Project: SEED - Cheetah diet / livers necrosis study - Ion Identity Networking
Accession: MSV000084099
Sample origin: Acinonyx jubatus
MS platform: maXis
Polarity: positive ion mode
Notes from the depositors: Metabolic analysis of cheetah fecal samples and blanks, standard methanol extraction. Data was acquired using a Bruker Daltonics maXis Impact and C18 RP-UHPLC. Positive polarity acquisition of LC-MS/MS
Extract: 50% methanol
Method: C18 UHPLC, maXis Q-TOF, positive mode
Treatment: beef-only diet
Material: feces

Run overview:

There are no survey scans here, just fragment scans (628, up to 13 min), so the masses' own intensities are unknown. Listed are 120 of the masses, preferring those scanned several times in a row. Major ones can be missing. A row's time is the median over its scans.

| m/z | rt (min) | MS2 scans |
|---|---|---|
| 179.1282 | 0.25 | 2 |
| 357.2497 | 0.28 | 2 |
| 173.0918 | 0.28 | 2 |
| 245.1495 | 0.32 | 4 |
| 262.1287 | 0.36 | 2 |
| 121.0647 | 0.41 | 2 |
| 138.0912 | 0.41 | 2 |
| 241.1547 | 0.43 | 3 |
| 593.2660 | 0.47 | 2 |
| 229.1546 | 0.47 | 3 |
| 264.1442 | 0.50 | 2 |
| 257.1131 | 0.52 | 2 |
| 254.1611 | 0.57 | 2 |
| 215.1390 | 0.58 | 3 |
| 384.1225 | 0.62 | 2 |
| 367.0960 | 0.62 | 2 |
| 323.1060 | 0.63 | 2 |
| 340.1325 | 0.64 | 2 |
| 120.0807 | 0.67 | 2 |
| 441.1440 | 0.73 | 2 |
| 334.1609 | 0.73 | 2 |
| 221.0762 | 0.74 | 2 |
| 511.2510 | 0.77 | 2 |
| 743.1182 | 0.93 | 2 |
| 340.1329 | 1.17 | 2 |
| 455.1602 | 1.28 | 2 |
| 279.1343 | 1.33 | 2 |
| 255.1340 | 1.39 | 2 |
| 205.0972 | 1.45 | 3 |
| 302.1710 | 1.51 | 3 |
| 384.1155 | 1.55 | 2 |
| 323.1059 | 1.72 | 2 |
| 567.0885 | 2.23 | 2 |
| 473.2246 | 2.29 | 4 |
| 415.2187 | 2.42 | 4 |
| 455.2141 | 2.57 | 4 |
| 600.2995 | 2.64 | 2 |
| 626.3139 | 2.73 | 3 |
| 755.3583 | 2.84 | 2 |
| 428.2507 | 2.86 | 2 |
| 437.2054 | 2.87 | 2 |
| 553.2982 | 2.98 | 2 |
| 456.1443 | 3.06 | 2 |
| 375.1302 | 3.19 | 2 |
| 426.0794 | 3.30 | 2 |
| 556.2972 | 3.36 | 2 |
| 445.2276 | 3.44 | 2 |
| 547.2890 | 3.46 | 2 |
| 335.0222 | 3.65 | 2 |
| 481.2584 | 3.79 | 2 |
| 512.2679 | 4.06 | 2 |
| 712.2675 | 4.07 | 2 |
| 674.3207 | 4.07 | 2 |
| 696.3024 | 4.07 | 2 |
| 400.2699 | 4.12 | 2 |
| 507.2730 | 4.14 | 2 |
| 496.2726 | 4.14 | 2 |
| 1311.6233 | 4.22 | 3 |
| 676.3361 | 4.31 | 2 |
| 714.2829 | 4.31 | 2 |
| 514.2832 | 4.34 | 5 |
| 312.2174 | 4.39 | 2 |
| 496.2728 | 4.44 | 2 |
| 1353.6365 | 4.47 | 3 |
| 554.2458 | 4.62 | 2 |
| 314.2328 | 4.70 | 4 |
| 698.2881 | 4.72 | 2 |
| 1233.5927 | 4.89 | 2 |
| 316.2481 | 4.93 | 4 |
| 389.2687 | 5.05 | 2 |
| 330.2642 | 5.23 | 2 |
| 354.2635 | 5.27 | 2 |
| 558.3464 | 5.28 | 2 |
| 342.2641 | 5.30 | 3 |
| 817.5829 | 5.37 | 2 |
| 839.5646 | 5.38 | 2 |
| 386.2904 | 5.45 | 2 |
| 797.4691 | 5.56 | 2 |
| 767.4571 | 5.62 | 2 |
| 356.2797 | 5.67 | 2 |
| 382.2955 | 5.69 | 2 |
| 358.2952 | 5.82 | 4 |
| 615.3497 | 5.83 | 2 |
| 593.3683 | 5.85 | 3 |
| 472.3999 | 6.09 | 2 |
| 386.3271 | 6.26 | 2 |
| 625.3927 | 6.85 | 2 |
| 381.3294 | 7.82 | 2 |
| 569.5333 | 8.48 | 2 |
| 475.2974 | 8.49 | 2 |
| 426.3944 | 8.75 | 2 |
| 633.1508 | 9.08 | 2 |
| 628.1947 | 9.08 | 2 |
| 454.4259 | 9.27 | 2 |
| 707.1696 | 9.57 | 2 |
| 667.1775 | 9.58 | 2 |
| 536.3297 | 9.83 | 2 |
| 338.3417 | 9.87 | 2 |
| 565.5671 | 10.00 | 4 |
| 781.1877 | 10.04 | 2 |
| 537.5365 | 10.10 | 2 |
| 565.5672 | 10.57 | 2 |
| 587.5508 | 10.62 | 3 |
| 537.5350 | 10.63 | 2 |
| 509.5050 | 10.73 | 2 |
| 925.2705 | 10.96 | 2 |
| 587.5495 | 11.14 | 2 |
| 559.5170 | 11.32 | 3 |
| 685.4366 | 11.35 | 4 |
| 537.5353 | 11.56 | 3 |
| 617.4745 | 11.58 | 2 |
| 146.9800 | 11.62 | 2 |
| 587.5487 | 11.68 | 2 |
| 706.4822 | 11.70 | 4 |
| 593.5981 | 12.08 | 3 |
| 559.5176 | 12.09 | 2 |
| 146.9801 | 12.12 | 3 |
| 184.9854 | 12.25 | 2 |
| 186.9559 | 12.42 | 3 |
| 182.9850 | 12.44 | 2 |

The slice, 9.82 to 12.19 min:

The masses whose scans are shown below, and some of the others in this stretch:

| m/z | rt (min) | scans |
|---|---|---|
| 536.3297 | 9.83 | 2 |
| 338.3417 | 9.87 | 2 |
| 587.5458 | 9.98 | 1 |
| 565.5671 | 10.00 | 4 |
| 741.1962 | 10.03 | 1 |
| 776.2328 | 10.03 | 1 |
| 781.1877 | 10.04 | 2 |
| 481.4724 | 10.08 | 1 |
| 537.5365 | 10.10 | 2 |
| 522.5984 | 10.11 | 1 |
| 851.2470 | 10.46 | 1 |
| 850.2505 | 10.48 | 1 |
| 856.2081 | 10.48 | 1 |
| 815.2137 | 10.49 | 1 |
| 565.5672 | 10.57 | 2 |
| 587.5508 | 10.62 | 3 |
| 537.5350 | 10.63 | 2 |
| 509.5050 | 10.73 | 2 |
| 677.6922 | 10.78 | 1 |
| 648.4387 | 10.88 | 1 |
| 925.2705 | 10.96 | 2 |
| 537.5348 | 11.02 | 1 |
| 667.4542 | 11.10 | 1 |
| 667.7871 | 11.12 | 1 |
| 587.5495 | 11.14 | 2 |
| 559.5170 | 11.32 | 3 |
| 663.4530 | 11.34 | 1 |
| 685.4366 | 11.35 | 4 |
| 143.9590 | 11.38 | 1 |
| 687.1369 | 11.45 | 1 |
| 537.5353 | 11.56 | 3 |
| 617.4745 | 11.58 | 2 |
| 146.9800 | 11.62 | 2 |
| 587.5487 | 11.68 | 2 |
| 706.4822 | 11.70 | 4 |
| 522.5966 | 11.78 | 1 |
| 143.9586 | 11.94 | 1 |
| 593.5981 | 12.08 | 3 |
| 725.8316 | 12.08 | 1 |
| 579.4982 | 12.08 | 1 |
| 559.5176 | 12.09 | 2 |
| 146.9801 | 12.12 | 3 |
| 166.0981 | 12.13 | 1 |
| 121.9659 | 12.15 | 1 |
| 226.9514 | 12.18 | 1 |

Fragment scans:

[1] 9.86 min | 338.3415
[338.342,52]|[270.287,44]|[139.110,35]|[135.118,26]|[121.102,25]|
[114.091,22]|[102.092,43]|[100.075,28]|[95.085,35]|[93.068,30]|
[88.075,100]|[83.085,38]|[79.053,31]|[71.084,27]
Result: Likely formula C22H43NO ([M+H]+, ion C22H44NO+).
Annotated peaks:
83.085: C6H11+
88.075: C4H10NO+
95.085: C7H11+
100.075: C5H10NO+
102.092: C5H12NO+
114.091: C6H12NO+
121.102: C9H13+
135.118: C10H15+
338.342: precursor

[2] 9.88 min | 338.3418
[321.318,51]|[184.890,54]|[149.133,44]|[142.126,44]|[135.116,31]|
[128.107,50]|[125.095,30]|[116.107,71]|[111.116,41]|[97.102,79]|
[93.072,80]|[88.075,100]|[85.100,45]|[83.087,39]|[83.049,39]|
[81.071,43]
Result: Ion formula C22H44NO+; adduct and structure open.
Annotated peaks:
81.071: C6H9+
83.049: C5H7O+
85.100: C6H13+
88.075: C4H10NO+
111.116: C8H15+
116.107: C6H14NO+
128.107: C7H14NO+
135.116: C10H15+
149.133: C11H17+
Candidates for C22H43NO [M+H]+, with the chance of each:
N-Cyclohexanecarbonylpentadecylamine, NCCCCCCCCCCCCCCCC(=O)C1CCCCC1: 0.10
none of these: 0.90

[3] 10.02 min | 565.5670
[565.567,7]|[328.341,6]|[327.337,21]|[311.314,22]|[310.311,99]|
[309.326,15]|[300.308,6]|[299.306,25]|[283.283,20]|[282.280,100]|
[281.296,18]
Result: Likely N-[2-(hexadecanoylamino)ethyl]octadecanamide, CCCCCCCCCCCCCCCCCC(=O)NCCNC(=O)CCCCCCCCCCCCCCC or a close isomer (C36H72N2O2, [M+H]+).
Annotated peaks:
281.296: C18H37N2+
282.280: C18H36NO+
299.306: C18H39N2O+
309.326: C20H41N2+
310.311: C20H40NO+
327.337: C20H43N2O+
565.567: precursor

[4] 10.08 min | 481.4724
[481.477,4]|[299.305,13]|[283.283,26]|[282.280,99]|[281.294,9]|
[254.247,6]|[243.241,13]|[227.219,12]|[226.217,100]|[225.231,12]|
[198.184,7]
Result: Likely formula C30H60N2O2 ([M+H]+, ion C30H61N2O2+).
Annotated peaks:
226.217: C14H28NO+
254.247: C16H32NO+
282.280: C18H36NO+
299.305: C18H39N2O+
481.477: precursor
Candidates for C30H60N2O2 [M+H]+, with the chance of each:
CCCCCCCCCCCCCCCC(=O)NCCNC(=O)CCCCCCCCCCC (in silico): 0.18
none of these: 0.82

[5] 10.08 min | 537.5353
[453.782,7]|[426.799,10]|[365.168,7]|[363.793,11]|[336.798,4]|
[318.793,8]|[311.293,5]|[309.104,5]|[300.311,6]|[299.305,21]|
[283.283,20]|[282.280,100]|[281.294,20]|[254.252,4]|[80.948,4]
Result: [M+H]+ of C34H68N2O2; a weak lead is N-[2-(hexadecanoylamino)ethyl]hexadecanamide, CCCCCCCCCCCCCCCC(=O)NCCNC(=O)CCCCCCCCCCCCCCC or something close to it.
Annotated peaks:
282.280: C18H36NO+
299.305: C18H39N2O+

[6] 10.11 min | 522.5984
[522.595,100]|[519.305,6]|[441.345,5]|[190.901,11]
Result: Tentative composition C36H76N+.

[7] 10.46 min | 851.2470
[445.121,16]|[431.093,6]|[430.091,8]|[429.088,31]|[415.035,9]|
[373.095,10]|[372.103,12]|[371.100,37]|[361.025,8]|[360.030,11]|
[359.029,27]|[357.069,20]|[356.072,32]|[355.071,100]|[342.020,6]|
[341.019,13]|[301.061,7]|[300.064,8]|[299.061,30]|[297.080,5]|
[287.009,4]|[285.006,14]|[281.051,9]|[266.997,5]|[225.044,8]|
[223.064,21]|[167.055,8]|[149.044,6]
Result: Likely siloxane background ion.

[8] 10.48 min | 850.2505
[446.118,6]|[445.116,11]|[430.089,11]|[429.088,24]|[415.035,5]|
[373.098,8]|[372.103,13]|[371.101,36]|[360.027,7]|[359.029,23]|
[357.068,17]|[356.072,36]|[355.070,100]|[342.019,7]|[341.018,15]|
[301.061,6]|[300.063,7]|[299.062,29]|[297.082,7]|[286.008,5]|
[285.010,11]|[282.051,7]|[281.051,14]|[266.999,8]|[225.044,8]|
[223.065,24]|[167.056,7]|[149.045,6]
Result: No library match. No confident formula. Low-mass fragments fit 167.056 C6H7N4O2+, 149.045 C5H9O5+.

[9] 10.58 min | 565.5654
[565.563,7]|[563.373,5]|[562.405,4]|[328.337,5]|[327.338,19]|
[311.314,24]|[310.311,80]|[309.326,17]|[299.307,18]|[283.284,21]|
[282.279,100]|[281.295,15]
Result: Likely N-[2-(hexadecanoylamino)ethyl]octadecanamide, CCCCCCCCCCCCCCCCCC(=O)NCCNC(=O)CCCCCCCCCCCCCCC or a close isomer (C36H72N2O2, [M+H]+).
Annotated peaks:
281.295: C18H37N2+
282.279: C18H36NO+
309.326: C20H41N2+
310.311: C20H40NO+
565.563: precursor

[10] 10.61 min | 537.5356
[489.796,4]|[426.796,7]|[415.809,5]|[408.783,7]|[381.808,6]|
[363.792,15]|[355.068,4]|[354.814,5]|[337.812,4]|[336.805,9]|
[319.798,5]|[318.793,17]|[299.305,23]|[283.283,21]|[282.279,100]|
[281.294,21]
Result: [M+H]+ of C34H68N2O2; a weak lead is N-[2-(hexadecanoylamino)ethyl]hexadecanamide, CCCCCCCCCCCCCCCC(=O)NCCNC(=O)CCCCCCCCCCCCCCC or something close to it.
Annotated peaks:
281.294: C18H37N2+
282.279: C18H36NO+
299.305: C18H39N2O+

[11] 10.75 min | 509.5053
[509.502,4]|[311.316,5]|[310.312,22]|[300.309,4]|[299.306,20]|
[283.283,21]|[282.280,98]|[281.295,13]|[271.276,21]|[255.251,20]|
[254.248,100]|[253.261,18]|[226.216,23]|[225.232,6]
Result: [M+H]+ of C32H64N2O2; a weak lead is N-[2-(tetradecanoylamino)ethyl]hexadecanamide, CCCCCCCCCCCCCCCC(=O)NCCNC(=O)CCCCCCCCCCCCC or something close to it.
Annotated peaks:
225.232: C14H29N2+
226.216: C14H28NO+
254.248: C16H32NO+
281.295: C18H37N2+
282.280: C18H36NO+
299.306: C18H39N2O+
509.502: precursor

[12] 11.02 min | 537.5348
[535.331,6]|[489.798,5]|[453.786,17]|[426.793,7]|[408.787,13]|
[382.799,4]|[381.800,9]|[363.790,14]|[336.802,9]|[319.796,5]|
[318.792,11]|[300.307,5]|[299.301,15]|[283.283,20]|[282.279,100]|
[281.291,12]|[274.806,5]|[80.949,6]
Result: [M+H]+ of C34H68N2O2; a weak lead is N-[2-(hexadecanoylamino)ethyl]hexadecanamide, CCCCCCCCCCCCCCCC(=O)NCCNC(=O)CCCCCCCCCCCCCCC or something close to it. Some main peaks are unassigned, so the spectrum may be mixed.

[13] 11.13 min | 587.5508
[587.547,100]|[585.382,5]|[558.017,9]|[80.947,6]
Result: Likely inorganic or metal-containing ion. A better scan would help confirm this.

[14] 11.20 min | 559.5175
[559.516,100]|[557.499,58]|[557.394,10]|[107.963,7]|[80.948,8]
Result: Likely inorganic or metal-containing ion. A better scan would help confirm this.

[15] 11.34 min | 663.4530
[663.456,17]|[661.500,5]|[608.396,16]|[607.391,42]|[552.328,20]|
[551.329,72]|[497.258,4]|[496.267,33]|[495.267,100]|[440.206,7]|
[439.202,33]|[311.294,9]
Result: [M+H]+ of Tris(2,4-di-tert-butylphenyl)phosphate (C42H63O4P); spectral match. CC(C)(C)c1ccc(OP(=O)(Oc2ccc(C(C)(C)C)cc2C(C)(C)C)Oc2ccc(C(C)(C)C)cc2C(C)(C)C)c(C(C)(C)C)c1.
Annotated peaks:
495.267: C30H40O4P+
551.329: C34H48O4P+
607.391: C38H56O4P+ loss of C4H8
663.456: precursor

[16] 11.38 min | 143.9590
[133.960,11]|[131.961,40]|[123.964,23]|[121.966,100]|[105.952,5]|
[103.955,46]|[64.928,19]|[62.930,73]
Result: Likely inorganic or metal-containing ion.

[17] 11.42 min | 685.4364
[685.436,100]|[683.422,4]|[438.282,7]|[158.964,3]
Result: Elutes with scan 15, and together they fit one molecule, C42H63O4P, as [M+H]+ there and [M+Na]+ here. That would make the ion C42H63NaO4P+.

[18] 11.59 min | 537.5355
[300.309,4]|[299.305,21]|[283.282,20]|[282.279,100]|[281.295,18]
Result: [M+H]+ of C34H68N2O2; a weak lead is N-[2-(hexadecanoylamino)ethyl]hexadecanamide, CCCCCCCCCCCCCCCC(=O)NCCNC(=O)CCCCCCCCCCCCCCC or something close to it.
Annotated peaks:
281.295: C18H37N2+
282.279: C18H36NO+
299.305: C18H39N2O+

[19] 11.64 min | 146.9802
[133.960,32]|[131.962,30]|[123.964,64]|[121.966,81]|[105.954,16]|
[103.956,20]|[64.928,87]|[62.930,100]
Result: Likely inorganic or metal-containing ion.

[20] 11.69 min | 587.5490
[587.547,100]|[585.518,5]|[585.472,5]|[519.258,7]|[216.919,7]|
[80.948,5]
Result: Likely inorganic or metal-containing ion. A better scan would help confirm this.

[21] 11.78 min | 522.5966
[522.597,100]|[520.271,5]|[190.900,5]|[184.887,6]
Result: Tentative composition C36H76N+.

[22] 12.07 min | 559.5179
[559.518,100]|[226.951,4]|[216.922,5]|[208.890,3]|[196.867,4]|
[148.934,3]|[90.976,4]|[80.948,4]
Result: Likely inorganic or metal-containing ion.

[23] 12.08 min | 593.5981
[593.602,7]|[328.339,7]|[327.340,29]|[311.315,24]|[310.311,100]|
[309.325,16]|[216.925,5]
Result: Tentative composition C38H77N2O2+. This spectrum alone may not be enough to confirm it.

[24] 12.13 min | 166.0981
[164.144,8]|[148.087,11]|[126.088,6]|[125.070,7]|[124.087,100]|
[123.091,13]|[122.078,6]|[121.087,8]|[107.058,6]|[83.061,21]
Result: Likely formula C8H11N3O ([M+H]+, ion C8H12N3O+).
Annotated peaks:
83.061: C4H7N2+ loss of C4H5NO
123.091: C7H11N2+ loss of HNCO
124.087: C6H10N3+ loss of C2H2O
125.070: C6H9N2O+ loss of C2H3N
148.087: C8H10N3+ loss of H2O
Candidates for C8H11N3O [M+H]+, with the chance of each:
N-(4,6-dimethylpyrimidin-2-yl)acetamide, CC(=O)Nc1nc(C)cc(C)n1: 0.05
N-(2,5-dimethylpyrimidin-4-yl)acetamide, CC(=O)Nc1nc(C)ncc1C (in silico): 0.05
none of these: 0.90

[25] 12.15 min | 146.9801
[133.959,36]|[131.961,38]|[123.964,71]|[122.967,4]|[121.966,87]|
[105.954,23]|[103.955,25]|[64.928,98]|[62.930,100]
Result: Likely inorganic or metal-containing ion.

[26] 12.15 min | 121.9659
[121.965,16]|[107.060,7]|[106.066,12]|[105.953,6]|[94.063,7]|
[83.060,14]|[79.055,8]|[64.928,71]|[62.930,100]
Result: Likely inorganic or metal-containing ion.

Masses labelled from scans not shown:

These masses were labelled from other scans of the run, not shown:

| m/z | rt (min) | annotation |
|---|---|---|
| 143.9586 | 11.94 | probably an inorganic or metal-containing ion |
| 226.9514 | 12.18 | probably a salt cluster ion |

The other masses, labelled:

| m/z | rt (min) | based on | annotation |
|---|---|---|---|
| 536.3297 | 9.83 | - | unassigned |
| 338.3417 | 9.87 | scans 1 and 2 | probably C22H43NO [M+H]+ |
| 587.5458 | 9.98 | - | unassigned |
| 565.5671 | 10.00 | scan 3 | likely N-[2-(hexadecanoylamino)ethyl]octadecanamide or an isomer, C36H72N2O2 [M+H]+, usually a lab contaminant |
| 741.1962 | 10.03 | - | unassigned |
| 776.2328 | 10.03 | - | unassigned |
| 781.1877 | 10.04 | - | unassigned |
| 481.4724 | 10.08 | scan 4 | probably C30H60N2O2 [M+H]+ |
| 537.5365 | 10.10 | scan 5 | tentatively N-[2-(hexadecanoylamino)ethyl]hexadecanamide or an isomer, C34H68N2O2 [M+H]+, usually a lab contaminant |
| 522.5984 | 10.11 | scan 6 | tentatively C36H76N+ |
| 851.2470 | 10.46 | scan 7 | probably a siloxane background ion |
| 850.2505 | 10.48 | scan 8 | unassigned |
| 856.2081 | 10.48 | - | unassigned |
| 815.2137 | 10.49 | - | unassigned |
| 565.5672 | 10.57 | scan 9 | likely N-[2-(hexadecanoylamino)ethyl]octadecanamide or an isomer, C36H72N2O2 [M+H]+, usually a lab contaminant |
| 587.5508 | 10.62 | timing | probably [M+Na]+ of the molecule that gives 565.5672 (likely N-[2-(hexadecanoylamino)ethyl]octadecanamide or an isomer), usually a lab contaminant |
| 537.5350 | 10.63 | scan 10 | tentatively N-[2-(hexadecanoylamino)ethyl]hexadecanamide or an isomer, C34H68N2O2 [M+H]+, usually a lab contaminant |
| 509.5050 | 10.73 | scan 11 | tentatively N-[2-(tetradecanoylamino)ethyl]hexadecanamide or an isomer, C32H64N2O2 [M+H]+, usually a lab contaminant |
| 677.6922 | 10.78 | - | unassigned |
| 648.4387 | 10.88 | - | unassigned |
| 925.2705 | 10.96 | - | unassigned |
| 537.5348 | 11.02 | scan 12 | tentatively N-[2-(hexadecanoylamino)ethyl]hexadecanamide or an isomer, C34H68N2O2 [M+H]+ (the spectrum may be mixed), usually a lab contaminant |
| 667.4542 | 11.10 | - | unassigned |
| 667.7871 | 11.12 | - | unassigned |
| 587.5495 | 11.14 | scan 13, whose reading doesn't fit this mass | unassigned |
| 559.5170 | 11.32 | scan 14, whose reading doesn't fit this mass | unassigned |
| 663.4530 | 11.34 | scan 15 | putatively Tris(2,4-di-tert-butylphenyl)phosphate, C42H63O4P [M+H]+, usually a lab contaminant |
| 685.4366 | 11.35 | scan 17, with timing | probably [M+Na]+ of the molecule that gives 663.4530 (putatively Tris(2,4-di-tert-butylphenyl)phosphate), usually a lab contaminant |
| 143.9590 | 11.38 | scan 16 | probably an inorganic or metal-containing ion |
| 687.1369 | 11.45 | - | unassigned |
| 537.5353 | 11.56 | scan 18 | tentatively N-[2-(hexadecanoylamino)ethyl]hexadecanamide or an isomer, C34H68N2O2 [M+H]+, usually a lab contaminant |
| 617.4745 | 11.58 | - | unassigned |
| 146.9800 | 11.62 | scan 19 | probably an inorganic or metal-containing ion |
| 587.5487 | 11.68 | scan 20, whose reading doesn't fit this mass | unassigned |
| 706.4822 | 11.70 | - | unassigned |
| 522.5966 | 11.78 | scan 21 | tentatively C36H76N+ |
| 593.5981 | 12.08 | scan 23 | tentatively C38H77N2O2+ |
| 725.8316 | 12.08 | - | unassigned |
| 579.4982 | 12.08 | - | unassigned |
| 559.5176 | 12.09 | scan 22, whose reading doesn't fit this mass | unassigned |
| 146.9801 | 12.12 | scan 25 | probably an inorganic or metal-containing ion |
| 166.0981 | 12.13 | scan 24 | probably C8H11N3O [M+H]+ |
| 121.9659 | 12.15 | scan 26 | probably an inorganic or metal-containing ion |

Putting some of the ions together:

- At 10.57 min, 2 masses probably come from one molecule, likely N-[2-(hexadecanoylamino)ethyl]octadecanamide or an isomer (C36H72N2O2), usually a lab contaminant: 565.5672 [M+H]+ and 587.5508 [M+Na]+.
- At 11.34 min, 2 masses probably come from one molecule, putatively Tris(2,4-di-tert-butylphenyl)phosphate (C42H63O4P), usually a lab contaminant: 663.4530 [M+H]+ and 685.4366 [M+Na]+.